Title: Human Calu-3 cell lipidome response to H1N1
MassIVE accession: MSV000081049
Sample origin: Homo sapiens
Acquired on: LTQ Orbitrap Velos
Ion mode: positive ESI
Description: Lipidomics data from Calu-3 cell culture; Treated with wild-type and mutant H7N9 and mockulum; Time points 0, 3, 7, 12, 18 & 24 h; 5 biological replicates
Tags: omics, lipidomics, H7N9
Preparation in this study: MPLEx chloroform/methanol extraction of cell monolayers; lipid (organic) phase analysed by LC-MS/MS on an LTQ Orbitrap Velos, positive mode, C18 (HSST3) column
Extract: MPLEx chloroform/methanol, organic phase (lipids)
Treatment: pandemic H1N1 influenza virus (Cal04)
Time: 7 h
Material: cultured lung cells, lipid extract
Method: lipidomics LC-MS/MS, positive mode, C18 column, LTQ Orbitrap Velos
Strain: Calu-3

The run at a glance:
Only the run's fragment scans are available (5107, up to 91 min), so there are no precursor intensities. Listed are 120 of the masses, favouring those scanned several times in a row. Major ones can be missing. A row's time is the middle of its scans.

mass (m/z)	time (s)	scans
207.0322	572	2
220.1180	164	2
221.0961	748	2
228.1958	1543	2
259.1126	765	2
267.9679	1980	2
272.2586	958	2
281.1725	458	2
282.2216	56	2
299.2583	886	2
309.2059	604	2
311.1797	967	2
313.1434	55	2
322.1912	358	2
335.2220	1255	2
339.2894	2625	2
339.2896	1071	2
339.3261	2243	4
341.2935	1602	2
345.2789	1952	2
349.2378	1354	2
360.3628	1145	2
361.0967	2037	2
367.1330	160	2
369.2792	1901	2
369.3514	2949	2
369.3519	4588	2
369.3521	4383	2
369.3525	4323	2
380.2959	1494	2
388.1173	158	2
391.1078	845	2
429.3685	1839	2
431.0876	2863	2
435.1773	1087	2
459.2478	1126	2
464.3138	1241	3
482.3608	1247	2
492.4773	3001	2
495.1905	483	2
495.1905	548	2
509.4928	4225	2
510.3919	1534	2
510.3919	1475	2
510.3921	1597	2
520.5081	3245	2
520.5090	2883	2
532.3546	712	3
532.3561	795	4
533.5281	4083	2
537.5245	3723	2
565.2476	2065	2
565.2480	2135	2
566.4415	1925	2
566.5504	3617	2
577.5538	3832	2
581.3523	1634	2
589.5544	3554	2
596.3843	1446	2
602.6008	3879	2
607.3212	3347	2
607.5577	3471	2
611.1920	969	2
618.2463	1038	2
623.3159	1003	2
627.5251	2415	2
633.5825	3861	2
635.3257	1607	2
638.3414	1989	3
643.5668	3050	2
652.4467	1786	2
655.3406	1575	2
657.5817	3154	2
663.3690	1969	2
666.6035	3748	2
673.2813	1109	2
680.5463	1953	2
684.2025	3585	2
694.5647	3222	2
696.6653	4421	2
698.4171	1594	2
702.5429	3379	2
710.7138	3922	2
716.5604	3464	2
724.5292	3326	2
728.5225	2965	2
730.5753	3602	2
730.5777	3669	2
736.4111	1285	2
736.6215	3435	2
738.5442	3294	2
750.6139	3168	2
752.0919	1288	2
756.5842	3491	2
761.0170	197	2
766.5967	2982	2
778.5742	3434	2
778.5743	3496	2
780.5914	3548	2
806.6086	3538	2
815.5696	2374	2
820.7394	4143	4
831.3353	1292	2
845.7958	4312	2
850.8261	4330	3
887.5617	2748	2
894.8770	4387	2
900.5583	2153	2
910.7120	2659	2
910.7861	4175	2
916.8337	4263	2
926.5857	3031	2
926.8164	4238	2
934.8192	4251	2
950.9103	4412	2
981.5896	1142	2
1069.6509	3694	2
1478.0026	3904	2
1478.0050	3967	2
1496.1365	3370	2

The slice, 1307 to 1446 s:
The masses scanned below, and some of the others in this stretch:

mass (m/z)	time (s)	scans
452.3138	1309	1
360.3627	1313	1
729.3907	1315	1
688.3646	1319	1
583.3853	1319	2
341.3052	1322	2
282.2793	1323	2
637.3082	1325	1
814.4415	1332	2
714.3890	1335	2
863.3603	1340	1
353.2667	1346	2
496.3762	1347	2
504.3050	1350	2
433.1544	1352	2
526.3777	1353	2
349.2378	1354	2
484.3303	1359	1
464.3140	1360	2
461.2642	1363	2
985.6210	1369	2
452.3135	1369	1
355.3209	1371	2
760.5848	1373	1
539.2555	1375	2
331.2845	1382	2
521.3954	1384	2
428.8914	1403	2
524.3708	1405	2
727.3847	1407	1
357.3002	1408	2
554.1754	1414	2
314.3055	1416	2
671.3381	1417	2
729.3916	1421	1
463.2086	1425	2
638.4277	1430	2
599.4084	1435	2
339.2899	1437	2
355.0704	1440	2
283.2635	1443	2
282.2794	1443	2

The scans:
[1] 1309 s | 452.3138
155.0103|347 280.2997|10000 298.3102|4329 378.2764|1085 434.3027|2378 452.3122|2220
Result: A weak lead: LPE O-17:1, C22H46NO6P, [M+H]+.
Fragment ions:
  452.3122: C22H47NO6P+ (precursor)
  434.3027: C22H45NO5P+ loss of H2O
  378.2764: C19H41NO4P+ loss of C3H6O2
  298.3102: C19H40NO+
  280.2997: C19H38N+

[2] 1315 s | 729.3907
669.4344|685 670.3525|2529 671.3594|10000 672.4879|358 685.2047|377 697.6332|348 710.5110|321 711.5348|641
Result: Formula candidates: C46H53N2O6+ 0.08. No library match.

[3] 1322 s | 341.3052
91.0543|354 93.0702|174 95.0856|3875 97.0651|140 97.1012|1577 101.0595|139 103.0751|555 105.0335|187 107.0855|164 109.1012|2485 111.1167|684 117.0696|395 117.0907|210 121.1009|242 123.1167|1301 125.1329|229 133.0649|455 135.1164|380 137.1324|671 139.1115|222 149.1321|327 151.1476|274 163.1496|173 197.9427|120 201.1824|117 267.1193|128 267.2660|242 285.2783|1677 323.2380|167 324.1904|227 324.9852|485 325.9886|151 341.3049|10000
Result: Likely the lipid MG 18:0 (C21H42O4, [M+H-H2O]+).
Fragment ions:
  341.3049: C21H41O3+ (precursor)
  285.2783: C18H37O2+ loss of C3H4O
  151.1476: C11H19+
  149.1321: C11H17+
  139.1115: C9H15O+
  137.1324: C10H17+
  135.1164: C10H15+
  125.1329: C9H17+
  123.1167: C9H15+
  121.1009: C9H13+
  117.0907: C6H13O2+
  117.0696: C9H9+
  111.1167: C8H15+
  109.1012: C8H13+
  107.0855: C8H11+
  103.0751: C5H11O2+
  97.1012: C7H13+
  95.0856: C7H11+
  93.0702: C7H9+
  91.0543: C7H7+

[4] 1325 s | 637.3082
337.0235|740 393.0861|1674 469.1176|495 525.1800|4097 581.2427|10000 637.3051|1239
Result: Formula candidates: C29H49O15+ 0.53. If right, neutral C29H48O15, [M+H]+. Assuming C29H49O15+: fragment formulas: 581.2427 C25H41O15+, 525.1800 C21H33O15+, 469.1176 C17H25O15+, 393.0861 C11H21O15+. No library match.

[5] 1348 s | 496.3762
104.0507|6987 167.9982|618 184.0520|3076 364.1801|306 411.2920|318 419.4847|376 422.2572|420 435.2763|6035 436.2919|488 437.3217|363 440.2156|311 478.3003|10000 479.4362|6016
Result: Ion formula C25H55NO6P+; adduct and structure open. A better scan would help confirm this. Much of the strong signal is not assigned to this ion.

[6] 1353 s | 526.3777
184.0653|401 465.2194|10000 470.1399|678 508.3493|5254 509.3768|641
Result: Ion formula probably C26H55NO7P+. What was isolated is the M+2 isotope of that ion.

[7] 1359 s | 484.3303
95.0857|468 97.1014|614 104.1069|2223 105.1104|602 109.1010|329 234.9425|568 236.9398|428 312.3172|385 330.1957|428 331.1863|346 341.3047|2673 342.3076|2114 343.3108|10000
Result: Mass differences fit C2H8NO4P to 343.3108. Fragments with one fitting formula: 104.1069 C5H14NO+, 97.1014 C7H13+. Possible markers: 104.1069 (choline). No confident formula. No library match.

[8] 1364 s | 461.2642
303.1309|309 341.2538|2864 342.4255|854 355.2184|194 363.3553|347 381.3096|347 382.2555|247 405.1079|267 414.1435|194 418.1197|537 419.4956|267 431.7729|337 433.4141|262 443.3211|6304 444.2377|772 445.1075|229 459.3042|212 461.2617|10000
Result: Ion formula C21H43NaO7P+; adduct and structure open. A better scan would help confirm this.

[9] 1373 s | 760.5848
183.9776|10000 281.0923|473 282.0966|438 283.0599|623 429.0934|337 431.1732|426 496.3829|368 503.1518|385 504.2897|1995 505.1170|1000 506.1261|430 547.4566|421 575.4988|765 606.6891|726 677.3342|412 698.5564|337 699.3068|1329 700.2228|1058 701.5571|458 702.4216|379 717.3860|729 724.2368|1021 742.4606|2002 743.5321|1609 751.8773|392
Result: Ion formula probably C42H83NO8P+.

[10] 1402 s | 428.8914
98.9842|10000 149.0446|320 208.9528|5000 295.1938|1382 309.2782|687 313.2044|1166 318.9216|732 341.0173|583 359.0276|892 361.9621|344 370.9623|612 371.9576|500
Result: No confident formula. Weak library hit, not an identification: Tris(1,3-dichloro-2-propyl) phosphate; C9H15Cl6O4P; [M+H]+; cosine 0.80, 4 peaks.

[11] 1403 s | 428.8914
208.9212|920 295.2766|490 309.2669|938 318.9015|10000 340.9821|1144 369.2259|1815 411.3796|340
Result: Ion formula C9H16Cl6O4P+; adduct and structure open. A better scan would help confirm this.

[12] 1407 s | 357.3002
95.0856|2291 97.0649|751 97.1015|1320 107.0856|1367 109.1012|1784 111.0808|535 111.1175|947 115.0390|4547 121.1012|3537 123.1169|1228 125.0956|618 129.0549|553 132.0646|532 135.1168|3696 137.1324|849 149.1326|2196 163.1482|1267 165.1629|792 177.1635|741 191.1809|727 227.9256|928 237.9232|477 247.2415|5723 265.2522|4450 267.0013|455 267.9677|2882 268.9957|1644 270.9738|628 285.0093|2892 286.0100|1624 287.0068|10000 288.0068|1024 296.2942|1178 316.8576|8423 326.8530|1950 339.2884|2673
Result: Ion formula C21H41O4+; adduct and structure open. Class: Glycerolipids.
Fragment ions:
  339.2884: C21H39O3+ loss of H2O
  265.2522: C18H33O+ loss of C3H8O3
  247.2415: C18H31+
  177.1635: C13H21+
  165.1629: C12H21+
  163.1482: C12H19+
  149.1326: C11H17+
  137.1324: C10H17+
  135.1168: C10H15+
  129.0549: C6H9O3+
  125.0956: C8H13O+
  123.1169: C9H15+
  121.1012: C9H13+
  115.0390: C5H7O3+
  111.1175: C8H15+
  111.0808: C7H11O+
  109.1012: C8H13+
  107.0856: C8H11+
  97.1015: C7H13+
  97.0649: C6H9O+
  95.0856: C7H11+

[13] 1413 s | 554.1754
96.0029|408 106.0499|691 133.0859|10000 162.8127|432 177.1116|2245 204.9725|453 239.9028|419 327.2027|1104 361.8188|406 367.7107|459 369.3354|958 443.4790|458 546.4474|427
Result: Fragments with one fitting formula: 133.0859 C6H13O3+, 106.0499 C3H8NO3+. Possible markers: 133.0859 (polyethylene glycol unit). No confident formula. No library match.

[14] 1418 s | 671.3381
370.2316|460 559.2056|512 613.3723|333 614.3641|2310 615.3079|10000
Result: No confident formula. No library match.

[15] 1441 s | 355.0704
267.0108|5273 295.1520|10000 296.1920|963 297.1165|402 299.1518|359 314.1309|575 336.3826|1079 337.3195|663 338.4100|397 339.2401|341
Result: Reads as siloxane background ion. A better scan would help confirm this.

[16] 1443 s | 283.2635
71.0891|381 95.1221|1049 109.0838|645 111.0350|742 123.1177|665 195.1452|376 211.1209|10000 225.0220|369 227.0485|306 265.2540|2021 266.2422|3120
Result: Ion formula probably C18H35O2+. Much of the strong signal is not assigned to this ion.

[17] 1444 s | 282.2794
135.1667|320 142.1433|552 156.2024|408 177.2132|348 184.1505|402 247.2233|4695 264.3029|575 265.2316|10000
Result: Ion formula probably C18H36NO+. Much of the strong signal is not assigned to this ion.

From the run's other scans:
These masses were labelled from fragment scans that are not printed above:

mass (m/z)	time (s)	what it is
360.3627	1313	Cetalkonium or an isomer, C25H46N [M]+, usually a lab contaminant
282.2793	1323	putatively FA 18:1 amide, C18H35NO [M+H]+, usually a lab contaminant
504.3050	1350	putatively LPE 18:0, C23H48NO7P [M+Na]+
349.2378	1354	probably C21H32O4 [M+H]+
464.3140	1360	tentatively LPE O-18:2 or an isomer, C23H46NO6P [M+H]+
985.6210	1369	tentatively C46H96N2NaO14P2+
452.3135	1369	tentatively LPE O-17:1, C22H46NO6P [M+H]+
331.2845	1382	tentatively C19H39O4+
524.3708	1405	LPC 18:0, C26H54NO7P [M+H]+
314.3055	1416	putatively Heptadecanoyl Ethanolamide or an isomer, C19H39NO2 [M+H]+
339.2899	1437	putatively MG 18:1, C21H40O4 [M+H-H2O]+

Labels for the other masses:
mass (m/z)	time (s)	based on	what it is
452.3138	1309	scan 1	tentatively LPE O-17:1, C22H46NO6P [M+H]+
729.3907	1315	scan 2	unlabelled
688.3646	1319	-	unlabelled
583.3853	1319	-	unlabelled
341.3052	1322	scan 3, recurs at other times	likely MG 18:0, C21H42O4 [M+H-H2O]+ (perhaps background, or a peak's tail)
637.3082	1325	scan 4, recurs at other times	unlabelled (perhaps background, or a peak's tail)
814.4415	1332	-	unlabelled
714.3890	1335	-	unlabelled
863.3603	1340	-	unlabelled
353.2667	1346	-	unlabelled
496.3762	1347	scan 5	probably C25H55NO6P+ (the spectrum may be mixed)
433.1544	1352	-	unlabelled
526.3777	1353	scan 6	perhaps an isotope peak of C26H55NO7P+
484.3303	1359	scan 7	unlabelled
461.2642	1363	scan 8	probably C21H43NaO7P+
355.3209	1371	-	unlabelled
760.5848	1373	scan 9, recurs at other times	tentatively C42H83NO8P+ (perhaps background, or a peak's tail)
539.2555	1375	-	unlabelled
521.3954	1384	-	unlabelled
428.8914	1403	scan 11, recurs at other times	probably C9H16Cl6O4P+ (perhaps background, or a peak's tail)
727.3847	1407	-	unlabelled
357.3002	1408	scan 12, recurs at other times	C21H41O4+ (perhaps background, or a peak's tail)
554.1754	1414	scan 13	unlabelled
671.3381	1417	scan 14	unlabelled
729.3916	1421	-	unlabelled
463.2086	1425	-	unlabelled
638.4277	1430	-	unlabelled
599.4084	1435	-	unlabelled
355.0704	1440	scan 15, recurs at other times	probably a siloxane background ion (perhaps background, or a peak's tail)
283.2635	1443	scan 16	tentatively C18H35O2+ (the spectrum may be mixed)
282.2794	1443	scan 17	tentatively C18H36NO+ (the spectrum may be mixed)